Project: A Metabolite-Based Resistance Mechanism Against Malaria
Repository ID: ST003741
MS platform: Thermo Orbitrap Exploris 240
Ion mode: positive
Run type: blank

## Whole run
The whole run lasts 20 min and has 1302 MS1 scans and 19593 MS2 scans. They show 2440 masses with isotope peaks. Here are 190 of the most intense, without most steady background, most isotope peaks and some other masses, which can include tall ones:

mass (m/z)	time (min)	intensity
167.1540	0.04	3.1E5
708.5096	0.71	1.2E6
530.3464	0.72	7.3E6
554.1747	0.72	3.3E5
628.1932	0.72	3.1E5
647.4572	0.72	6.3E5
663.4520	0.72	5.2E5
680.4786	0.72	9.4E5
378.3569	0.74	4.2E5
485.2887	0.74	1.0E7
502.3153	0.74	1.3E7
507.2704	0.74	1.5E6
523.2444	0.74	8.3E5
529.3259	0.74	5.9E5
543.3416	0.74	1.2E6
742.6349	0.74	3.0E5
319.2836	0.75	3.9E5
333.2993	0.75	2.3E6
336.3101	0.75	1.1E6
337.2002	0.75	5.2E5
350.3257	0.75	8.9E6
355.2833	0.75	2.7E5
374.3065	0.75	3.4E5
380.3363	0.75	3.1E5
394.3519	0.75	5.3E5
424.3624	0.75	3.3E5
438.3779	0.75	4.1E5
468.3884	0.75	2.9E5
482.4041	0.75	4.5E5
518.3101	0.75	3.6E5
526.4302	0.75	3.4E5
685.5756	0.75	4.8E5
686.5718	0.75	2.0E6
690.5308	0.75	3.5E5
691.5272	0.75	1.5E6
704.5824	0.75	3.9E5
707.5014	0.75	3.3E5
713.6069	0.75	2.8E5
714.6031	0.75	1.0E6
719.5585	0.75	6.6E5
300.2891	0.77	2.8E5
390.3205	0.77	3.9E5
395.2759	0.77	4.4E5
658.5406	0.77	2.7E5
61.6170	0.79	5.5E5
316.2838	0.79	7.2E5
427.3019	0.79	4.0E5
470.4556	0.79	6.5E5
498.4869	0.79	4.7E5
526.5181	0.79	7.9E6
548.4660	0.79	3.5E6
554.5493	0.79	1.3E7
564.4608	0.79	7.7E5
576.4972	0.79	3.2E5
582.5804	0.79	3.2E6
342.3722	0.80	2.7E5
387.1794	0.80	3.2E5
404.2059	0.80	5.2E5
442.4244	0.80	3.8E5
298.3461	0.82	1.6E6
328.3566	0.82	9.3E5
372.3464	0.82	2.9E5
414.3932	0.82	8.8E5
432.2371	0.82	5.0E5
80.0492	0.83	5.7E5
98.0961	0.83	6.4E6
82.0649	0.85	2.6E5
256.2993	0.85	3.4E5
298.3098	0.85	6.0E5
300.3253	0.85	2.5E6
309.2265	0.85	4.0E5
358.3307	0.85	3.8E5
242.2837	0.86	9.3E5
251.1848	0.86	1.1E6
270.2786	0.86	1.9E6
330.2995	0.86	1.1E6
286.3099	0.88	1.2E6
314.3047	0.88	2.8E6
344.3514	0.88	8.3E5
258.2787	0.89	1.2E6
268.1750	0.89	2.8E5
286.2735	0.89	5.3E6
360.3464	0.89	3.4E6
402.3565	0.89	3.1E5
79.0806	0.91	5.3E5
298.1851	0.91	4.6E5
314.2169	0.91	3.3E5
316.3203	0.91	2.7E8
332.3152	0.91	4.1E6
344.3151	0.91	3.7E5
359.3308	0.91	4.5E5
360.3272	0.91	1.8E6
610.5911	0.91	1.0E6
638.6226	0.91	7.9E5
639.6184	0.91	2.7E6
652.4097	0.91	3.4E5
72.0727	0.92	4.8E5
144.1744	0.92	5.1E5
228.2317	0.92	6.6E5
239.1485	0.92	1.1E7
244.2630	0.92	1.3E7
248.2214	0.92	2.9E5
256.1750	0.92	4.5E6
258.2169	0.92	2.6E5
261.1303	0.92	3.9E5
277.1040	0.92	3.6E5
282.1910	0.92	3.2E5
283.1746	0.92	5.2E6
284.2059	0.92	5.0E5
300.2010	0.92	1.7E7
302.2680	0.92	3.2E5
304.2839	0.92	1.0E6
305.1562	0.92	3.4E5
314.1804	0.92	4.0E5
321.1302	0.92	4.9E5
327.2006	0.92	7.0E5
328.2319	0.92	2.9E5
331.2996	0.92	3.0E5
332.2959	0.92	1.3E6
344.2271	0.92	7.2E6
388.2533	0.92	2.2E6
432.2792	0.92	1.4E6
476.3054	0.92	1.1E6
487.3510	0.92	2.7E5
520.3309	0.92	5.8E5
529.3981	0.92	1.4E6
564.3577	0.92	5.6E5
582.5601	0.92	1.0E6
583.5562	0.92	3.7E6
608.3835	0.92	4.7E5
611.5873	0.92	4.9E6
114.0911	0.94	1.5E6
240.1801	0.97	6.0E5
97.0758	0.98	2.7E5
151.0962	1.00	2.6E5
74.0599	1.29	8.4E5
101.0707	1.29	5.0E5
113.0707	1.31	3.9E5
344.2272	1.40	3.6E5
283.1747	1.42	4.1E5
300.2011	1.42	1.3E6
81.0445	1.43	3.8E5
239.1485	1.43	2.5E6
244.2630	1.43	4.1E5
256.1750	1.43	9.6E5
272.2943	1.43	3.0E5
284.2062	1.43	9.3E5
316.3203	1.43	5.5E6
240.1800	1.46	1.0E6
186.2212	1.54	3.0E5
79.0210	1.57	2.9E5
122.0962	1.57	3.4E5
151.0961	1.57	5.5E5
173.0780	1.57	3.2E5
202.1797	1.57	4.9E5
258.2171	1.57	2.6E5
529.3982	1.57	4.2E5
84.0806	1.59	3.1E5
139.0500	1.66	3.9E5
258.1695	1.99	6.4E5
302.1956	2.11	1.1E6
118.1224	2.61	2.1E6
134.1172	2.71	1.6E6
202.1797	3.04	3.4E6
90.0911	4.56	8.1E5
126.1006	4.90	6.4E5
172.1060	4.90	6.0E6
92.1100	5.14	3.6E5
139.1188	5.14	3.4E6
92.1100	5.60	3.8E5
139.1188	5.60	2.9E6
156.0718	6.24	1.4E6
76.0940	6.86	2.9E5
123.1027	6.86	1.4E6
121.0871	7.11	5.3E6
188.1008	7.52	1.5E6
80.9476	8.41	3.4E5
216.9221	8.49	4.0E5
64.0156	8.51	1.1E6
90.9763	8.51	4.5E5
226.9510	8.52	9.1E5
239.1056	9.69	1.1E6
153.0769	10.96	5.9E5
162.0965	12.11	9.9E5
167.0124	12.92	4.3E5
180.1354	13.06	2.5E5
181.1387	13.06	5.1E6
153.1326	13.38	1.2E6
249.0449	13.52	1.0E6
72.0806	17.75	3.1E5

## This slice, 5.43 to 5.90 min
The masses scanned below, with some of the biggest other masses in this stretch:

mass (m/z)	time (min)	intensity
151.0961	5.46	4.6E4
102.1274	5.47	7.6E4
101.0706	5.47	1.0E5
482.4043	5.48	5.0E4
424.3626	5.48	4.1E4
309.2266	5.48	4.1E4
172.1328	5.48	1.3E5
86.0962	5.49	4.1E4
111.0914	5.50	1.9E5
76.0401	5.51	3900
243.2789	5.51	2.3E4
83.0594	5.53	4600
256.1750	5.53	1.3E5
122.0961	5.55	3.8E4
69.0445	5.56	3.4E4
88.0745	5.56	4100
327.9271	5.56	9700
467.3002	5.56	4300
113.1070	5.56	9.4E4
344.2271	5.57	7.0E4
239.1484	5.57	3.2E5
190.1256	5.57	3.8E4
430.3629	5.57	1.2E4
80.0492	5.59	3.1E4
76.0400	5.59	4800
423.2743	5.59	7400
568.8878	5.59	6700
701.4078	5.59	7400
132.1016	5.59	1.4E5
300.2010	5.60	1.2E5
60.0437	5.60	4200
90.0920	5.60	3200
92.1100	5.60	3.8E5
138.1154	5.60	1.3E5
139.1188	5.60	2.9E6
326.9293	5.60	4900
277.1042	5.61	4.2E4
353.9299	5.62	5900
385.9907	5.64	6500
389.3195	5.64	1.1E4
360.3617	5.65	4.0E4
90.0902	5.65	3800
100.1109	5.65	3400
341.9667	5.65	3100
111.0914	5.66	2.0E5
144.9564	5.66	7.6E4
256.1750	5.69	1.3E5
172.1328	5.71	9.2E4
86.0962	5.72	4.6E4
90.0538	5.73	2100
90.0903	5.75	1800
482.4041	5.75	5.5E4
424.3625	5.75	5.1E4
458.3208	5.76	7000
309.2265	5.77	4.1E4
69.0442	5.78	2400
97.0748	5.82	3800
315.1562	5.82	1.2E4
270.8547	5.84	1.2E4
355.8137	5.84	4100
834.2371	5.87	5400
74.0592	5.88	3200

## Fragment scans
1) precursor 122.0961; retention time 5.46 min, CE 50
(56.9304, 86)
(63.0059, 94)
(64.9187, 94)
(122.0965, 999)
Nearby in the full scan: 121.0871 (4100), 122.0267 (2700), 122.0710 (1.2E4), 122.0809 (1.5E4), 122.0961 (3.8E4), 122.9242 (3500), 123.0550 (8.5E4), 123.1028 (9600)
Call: Ion formula C8H12N+; adduct and structure open. This scan alone may not settle the call.

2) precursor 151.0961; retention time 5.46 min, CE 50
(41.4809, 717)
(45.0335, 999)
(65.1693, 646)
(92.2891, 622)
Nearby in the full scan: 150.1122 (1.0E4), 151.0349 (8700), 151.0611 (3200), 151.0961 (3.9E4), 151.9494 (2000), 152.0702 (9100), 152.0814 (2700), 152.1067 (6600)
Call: Ion formula C6H15O4+; adduct and structure open. This scan alone may not settle the call. Much of the strong signal is not assigned to this ion.

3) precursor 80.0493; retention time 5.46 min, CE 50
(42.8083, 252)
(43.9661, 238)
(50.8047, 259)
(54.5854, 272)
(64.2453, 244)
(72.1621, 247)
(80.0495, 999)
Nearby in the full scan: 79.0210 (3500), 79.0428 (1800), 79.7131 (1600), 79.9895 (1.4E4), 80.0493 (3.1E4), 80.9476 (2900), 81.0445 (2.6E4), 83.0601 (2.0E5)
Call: Ion formula C5H6N+; adduct and structure open. Possibly formed in the source. Much of the strong signal is not assigned to this ion.

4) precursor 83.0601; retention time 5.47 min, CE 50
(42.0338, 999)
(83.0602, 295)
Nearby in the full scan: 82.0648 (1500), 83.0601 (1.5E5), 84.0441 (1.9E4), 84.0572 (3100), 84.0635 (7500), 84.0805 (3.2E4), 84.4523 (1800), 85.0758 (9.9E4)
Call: Ion formula C4H7N2+; adduct and structure open. This scan alone may not settle the call.
Fragment ions:
  42.0338 C2H4N+ loss of C2H3N
  83.0602 C4H7N2+ precursor

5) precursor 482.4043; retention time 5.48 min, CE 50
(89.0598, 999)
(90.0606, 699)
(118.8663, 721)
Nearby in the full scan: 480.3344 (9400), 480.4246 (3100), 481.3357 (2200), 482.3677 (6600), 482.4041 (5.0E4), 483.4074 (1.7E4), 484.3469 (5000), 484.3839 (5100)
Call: Ion formula probably C25H56NO7+. This scan alone may not settle the call. Much of the strong signal is not assigned to this ion.

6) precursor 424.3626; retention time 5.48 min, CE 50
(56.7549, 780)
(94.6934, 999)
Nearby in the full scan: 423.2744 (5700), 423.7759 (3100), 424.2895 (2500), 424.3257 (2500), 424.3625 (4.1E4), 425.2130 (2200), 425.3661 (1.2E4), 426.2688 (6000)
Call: Ion formula probably C22H50NO6+. This scan alone may not settle the call. Much of the strong signal is not assigned to this ion.

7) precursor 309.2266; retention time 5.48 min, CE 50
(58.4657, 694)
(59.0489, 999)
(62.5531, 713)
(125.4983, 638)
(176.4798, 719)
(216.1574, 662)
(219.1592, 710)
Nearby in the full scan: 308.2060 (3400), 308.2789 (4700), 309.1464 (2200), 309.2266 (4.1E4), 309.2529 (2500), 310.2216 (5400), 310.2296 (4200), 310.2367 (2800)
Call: Ion formula probably C15H33O6+. Much of the strong signal is not assigned to this ion.

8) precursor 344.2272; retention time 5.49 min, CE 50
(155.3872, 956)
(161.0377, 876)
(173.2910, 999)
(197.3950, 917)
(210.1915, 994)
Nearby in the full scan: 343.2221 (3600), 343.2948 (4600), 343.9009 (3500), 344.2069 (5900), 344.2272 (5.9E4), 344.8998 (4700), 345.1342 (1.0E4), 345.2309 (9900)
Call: Ion formula probably C14H34NO8+. This scan alone may not settle the call. Much of the strong signal is not assigned to this ion.

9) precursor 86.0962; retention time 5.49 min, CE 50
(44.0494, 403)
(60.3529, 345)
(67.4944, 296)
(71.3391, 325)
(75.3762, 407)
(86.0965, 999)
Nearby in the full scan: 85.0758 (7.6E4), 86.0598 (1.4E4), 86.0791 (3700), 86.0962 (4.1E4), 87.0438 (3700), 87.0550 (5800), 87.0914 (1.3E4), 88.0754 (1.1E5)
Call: Ion formula C5H12N+; adduct and structure open. This scan alone may not settle the call.

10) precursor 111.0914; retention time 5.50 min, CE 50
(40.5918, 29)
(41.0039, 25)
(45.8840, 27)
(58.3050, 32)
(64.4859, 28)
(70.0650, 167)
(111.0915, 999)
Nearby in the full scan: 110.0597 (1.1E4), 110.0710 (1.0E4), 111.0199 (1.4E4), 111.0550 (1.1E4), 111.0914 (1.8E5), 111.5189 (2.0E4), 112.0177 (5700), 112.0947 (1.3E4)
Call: Ion formula C6H11N2+; adduct and structure open. This scan alone may not settle the call.
Fragment ions:
  70.0650 C4H8N+ loss of C2H3N
  111.0915 C6H11N2+ precursor

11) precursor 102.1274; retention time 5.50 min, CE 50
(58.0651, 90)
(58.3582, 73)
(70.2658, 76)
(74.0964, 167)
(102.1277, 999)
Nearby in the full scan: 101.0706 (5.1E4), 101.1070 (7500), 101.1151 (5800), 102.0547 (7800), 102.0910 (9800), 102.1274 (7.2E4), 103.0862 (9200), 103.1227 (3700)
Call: C6H16N+; most likely C6H15N as [M+H]+. No structure assigned. Likely class: Organonitrogen compounds.
Fragment ions:
  58.0651 C3H8N+ loss of C3H8
  74.0964 C4H12N+ loss of C2H4
  102.1277 C6H16N+ precursor
Ranked candidates for C6H15N [M+H]+:
  Triethylamine, CCN(CC)CC 0.45
  not listed 0.55

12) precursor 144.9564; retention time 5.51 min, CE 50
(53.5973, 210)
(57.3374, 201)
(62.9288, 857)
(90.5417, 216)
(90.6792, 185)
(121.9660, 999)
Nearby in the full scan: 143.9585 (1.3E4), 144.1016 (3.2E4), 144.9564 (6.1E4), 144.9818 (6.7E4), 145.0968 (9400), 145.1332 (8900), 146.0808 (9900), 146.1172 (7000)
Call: Reads as inorganic or metal-containing ion. This scan alone may not settle the call. The spectrum may be mixed.

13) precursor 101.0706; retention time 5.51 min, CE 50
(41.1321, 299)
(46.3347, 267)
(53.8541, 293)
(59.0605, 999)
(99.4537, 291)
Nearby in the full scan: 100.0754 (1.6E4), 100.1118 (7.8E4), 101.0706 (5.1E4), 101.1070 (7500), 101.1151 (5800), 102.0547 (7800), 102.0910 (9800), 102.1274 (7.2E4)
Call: Ion formula C4H9N2O+; adduct and structure open. This scan alone may not settle the call. Much of the strong signal is not assigned to this ion.

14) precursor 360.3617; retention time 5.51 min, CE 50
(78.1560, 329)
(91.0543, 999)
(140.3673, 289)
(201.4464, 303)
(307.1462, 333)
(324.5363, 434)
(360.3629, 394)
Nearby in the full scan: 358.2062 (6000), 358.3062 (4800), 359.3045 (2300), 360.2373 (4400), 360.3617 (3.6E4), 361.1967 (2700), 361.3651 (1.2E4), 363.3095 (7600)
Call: Ion formula C25H46N+; adduct and structure open. This scan alone may not settle the call. Much of the strong signal is not assigned to this ion.

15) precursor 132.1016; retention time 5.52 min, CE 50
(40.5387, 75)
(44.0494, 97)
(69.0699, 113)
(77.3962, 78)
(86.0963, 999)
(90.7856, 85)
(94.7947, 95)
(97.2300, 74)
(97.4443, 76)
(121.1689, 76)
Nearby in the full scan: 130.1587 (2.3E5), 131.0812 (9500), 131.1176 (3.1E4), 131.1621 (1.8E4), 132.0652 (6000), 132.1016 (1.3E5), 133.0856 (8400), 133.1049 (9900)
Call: [M+H]+ of C6H13NO2; probably Leucine, CC(C)CC(N)C(=O)O or a near isomer.
Fragment ions:
  44.0494 C2H6N+ loss of C4H8O2
  69.0699 C5H9+ loss of CH5NO2
  86.0963 C5H12N+ loss of CH2O2

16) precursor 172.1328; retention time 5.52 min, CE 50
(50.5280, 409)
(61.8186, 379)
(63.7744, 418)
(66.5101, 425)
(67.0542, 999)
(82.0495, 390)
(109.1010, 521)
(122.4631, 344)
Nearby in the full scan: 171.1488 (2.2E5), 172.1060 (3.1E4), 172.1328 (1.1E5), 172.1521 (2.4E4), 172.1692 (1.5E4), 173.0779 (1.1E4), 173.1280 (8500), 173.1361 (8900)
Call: Ion formula C9H18NO2+; adduct and structure open. Much of the strong signal is not assigned to this ion.

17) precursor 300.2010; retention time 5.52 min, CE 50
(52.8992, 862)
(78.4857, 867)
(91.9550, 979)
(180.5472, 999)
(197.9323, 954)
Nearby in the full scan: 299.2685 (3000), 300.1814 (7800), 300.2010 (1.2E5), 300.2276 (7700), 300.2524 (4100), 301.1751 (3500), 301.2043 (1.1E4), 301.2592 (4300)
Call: Ion formula C12H30NO7+; adduct and structure open. This scan alone may not settle the call. Much of the strong signal is not assigned to this ion.

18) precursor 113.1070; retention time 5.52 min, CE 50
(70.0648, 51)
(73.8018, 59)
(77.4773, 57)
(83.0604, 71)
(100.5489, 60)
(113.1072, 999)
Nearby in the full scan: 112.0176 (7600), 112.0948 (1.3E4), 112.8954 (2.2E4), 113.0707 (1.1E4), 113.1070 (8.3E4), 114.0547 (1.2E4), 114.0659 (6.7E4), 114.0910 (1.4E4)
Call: Ion formula C6H13N2+; adduct and structure open. This scan alone may not settle the call.

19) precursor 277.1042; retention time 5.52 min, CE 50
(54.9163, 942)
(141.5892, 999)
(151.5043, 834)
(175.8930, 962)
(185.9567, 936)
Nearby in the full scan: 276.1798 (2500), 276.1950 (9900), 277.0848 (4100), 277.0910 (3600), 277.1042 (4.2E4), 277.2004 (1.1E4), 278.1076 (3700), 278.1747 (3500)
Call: Ion formula probably C10H22KO6+. This ion alone may not settle the call. Much of the strong signal is not assigned to this ion.

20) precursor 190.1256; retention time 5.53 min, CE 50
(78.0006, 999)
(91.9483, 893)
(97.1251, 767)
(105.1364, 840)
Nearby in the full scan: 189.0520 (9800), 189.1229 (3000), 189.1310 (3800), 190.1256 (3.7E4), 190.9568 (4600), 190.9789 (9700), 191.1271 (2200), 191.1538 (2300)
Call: C9H20NOS+; most likely C9H19NOS as [M+H]+. No structure assigned. Much of the strong signal is not assigned to this ion.

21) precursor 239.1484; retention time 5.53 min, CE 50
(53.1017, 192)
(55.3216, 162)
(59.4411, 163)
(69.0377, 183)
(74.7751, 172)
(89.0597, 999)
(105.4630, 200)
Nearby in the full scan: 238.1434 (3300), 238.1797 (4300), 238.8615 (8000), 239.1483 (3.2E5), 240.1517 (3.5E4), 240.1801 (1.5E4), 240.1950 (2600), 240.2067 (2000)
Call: Ion formula C10H23O6+; adduct and structure open. This scan alone may not settle the call. Much of the strong signal is not assigned to this ion.

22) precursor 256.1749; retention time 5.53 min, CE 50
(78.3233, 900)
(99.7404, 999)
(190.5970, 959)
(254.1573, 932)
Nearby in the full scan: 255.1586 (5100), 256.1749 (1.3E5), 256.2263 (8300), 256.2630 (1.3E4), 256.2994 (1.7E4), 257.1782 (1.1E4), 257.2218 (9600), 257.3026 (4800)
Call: Ion formula C10H26NO6+; adduct and structure open. This ion alone may not settle the call. Much of the strong signal is not assigned to this ion.

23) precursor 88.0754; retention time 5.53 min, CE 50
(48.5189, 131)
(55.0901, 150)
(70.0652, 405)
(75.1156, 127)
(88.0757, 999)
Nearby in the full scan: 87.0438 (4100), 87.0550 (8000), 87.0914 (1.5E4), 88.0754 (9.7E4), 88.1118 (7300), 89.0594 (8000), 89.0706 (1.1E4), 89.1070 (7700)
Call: Ion formula C4H10NO+; adduct and structure open. This scan alone may not settle the call.

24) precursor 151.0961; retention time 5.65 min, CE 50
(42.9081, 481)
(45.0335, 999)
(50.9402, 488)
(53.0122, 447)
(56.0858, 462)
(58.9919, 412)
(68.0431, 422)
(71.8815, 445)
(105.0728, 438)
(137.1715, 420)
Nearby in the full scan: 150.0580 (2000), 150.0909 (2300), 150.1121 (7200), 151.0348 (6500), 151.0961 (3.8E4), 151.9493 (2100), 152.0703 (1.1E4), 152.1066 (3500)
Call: Ion formula probably C6H15O4+. Much of the strong signal is not assigned to this ion.

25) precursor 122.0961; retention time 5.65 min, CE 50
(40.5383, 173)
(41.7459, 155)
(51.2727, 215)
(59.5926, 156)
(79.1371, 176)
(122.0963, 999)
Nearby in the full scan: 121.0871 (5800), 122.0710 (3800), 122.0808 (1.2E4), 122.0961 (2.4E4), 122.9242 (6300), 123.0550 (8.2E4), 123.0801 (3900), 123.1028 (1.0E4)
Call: Ion formula probably C8H12N+. This scan alone may not settle the call.

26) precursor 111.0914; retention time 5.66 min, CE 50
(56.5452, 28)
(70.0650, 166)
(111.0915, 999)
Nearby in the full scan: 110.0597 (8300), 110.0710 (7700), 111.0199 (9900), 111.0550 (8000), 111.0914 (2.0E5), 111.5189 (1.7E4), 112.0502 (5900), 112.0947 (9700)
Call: Ion formula C6H11N2+; adduct and structure open. This scan alone may not settle the call.
Fragment ions:
  70.0650 C4H8N+ loss of C2H3N
  111.0915 C6H11N2+ precursor

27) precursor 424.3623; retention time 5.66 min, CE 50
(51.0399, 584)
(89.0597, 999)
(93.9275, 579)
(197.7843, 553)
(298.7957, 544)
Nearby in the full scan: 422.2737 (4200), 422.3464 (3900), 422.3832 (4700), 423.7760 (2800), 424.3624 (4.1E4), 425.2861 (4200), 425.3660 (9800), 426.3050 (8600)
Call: Ion formula probably C22H50NO6+. This scan alone may not settle the call. Much of the strong signal is not assigned to this ion.

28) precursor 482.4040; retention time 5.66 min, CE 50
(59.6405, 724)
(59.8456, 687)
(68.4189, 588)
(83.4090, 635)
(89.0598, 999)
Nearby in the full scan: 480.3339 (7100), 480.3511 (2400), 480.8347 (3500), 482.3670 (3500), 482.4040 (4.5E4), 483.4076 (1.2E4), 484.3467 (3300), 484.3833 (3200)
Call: Ion formula probably C25H56NO7+. This scan alone may not settle the call. Much of the strong signal is not assigned to this ion.

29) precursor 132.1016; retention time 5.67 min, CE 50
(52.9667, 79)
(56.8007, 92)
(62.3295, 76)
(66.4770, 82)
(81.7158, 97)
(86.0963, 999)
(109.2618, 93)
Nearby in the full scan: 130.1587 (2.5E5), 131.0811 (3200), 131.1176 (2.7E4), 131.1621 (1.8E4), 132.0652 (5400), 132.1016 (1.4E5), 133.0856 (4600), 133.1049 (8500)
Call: C6H14NO2+; most likely C6H13NO2 as [M+H]+. No structure assigned. This scan alone may not settle the call.
Fragment ions:
  86.0963 C5H12N+ loss of CH2O2
Ranked candidates for C6H13NO2 [M+H]+:
  Isoleucine, CCC(C)C(N)C(=O)O 0.23
  Leucine, CC(C)CC(N)C(=O)O 0.04
  not listed 0.73

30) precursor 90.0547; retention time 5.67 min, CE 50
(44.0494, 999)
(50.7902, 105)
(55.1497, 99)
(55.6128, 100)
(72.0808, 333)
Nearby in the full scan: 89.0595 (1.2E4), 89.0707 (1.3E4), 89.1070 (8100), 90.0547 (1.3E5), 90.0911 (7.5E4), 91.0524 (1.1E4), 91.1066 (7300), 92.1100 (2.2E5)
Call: Tentatively Alanine, CC(N)C(=O)O (C3H7NO2, [M+H]+).
Fragment ions:
  44.0494 C2H6N+ loss of CH2O2
Ranked candidates for C3H7NO2 [M+H]+:
  Alanine, CC(N)C(=O)O 0.51
  Sarcosine, CNCC(=O)O 0.13
  not listed 0.36

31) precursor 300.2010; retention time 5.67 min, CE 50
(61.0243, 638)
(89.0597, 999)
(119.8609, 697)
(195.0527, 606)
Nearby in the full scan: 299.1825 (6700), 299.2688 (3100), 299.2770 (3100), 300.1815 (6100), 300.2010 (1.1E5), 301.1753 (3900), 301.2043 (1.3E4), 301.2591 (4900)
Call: Ion formula probably C12H30NO7+. This ion alone may not settle the call. Much of the strong signal is not assigned to this ion.

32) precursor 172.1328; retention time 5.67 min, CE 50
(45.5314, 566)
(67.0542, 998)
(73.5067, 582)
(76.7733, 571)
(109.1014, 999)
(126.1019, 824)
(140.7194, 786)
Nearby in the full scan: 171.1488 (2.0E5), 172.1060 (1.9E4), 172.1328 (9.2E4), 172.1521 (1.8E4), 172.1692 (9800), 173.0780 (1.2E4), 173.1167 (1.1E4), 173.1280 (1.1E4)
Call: Ion formula C9H18NO2+; adduct and structure open. Much of the strong signal is not assigned to this ion.

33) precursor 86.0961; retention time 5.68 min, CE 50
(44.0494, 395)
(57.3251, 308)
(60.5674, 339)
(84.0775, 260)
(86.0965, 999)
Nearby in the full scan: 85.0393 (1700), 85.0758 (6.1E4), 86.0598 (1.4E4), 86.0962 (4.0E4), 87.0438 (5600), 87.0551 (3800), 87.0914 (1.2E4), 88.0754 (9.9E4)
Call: Ion formula C5H12N+; adduct and structure open. Possibly formed in the source.

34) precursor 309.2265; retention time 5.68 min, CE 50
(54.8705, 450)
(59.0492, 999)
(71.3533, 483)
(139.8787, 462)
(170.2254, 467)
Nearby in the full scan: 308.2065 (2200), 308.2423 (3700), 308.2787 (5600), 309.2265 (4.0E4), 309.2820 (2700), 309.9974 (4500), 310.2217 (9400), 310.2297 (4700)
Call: Ion formula C15H33O6+; adduct and structure open. This scan alone may not settle the call.

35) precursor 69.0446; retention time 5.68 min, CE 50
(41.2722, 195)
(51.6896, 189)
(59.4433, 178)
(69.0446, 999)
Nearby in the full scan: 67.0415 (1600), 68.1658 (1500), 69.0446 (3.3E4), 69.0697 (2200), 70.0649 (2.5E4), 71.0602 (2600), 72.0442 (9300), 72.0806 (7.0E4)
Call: Ion formula C3H5N2+; adduct and structure open. Possibly formed in the source.

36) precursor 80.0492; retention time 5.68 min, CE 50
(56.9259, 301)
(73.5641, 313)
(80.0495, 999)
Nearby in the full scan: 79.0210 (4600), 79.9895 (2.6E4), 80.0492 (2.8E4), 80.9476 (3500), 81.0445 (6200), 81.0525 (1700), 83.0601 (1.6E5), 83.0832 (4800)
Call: Ion formula C5H6N+; adduct and structure open. Possibly formed in the source.

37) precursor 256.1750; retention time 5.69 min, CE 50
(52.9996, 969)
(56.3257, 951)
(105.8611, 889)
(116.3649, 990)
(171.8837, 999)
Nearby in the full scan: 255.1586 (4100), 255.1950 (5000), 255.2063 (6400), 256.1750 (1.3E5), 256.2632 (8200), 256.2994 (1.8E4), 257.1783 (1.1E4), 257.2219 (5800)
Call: Ion formula C10H26NO6+; adduct and structure open. This ion alone may not settle the call. Much of the strong signal is not assigned to this ion.

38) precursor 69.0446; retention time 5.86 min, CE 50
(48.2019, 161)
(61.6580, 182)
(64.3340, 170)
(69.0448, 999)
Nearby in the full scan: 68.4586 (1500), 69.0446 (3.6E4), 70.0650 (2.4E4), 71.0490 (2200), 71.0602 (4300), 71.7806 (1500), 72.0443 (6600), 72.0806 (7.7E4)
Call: Ion formula C3H5N2+; adduct and structure open. Possibly formed in the source.

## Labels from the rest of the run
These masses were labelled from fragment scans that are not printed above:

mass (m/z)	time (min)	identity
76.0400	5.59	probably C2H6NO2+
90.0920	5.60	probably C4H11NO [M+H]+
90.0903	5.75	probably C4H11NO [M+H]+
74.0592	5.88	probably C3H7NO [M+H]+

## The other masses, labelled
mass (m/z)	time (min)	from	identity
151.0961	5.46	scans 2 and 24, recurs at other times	probably C6H15O4+ (the spectrum may be mixed) (perhaps background, or a peak's tail)
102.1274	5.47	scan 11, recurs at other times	probably C6H15N [M+H]+ (perhaps background, or a peak's tail)
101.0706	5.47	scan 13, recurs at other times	probably C4H9N2O+ (the spectrum may be mixed) (perhaps background, or a peak's tail)
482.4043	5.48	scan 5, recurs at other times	tentatively C25H56NO7+ (the spectrum may be mixed) (perhaps background, or a peak's tail)
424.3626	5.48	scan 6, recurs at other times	tentatively C22H50NO6+ (the spectrum may be mixed) (perhaps background, or a peak's tail)
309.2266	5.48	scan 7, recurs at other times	tentatively C15H33O6+ (the spectrum may be mixed) (perhaps background, or a peak's tail)
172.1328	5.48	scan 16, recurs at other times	probably C9H18NO2+ (the spectrum may be mixed) (perhaps background, or a peak's tail)
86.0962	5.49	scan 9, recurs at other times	probably C5H12N+ (perhaps background, or a peak's tail)
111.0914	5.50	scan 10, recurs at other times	probably C6H11N2+ (perhaps background, or a peak's tail)
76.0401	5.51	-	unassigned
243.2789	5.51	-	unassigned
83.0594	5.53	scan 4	probably C4H7N2+
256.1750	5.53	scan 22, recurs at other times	probably C10H26NO6+ (the spectrum may be mixed) (perhaps background, or a peak's tail)
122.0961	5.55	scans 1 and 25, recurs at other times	probably C8H12N+ (perhaps background, or a peak's tail)
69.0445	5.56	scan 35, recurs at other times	probably C3H5N2+ (perhaps background, or a peak's tail)
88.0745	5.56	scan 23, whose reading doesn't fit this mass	unassigned
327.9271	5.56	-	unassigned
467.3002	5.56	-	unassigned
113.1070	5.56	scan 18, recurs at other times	probably C6H13N2+ (perhaps background, or a peak's tail)
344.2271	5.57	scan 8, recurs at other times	tentatively C14H34NO8+ (the spectrum may be mixed) (perhaps background, or a peak's tail)
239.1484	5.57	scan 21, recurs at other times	probably C10H23O6+ (the spectrum may be mixed) (perhaps background, or a peak's tail)
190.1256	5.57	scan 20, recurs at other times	probably C9H19NOS [M+H]+ (the spectrum may be mixed) (perhaps background, or a peak's tail)
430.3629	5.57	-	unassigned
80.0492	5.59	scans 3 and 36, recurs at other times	probably C5H6N+ (the spectrum may be mixed) (perhaps background, or a peak's tail)
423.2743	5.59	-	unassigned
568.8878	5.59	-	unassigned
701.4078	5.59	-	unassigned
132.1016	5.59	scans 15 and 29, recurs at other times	likely Leucine or an isomer, C6H13NO2 [M+H]+ (perhaps background, or a peak's tail)
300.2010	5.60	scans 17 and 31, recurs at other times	probably C12H30NO7+ (the spectrum may be mixed) (perhaps background, or a peak's tail)
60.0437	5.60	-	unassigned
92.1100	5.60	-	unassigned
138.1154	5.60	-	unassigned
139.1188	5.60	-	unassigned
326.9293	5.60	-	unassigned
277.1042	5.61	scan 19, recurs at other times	tentatively C10H22KO6+ (the spectrum may be mixed) (perhaps background, or a peak's tail)
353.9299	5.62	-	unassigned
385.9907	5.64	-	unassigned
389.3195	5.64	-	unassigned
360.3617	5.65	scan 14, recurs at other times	probably C25H46N+ (the spectrum may be mixed) (perhaps background, or a peak's tail)
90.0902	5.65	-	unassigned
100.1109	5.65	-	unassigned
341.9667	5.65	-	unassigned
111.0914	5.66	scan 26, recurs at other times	probably C6H11N2+ (perhaps background, or a peak's tail)
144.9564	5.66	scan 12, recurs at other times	probably an inorganic or metal-containing ion (perhaps background, or a peak's tail)
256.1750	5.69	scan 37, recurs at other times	probably C10H26NO6+ (the spectrum may be mixed) (perhaps background, or a peak's tail)
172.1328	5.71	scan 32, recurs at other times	probably C9H18NO2+ (the spectrum may be mixed) (perhaps background, or a peak's tail)
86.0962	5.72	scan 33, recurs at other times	probably C5H12N+ (perhaps background, or a peak's tail)
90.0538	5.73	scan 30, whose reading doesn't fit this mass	unassigned
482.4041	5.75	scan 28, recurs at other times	tentatively C25H56NO7+ (the spectrum may be mixed) (perhaps background, or a peak's tail)
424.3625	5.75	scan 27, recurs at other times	tentatively C22H50NO6+ (the spectrum may be mixed) (perhaps background, or a peak's tail)
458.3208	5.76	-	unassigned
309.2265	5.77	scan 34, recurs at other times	probably C15H33O6+ (perhaps background, or a peak's tail)
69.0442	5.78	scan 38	probably C3H5N2+
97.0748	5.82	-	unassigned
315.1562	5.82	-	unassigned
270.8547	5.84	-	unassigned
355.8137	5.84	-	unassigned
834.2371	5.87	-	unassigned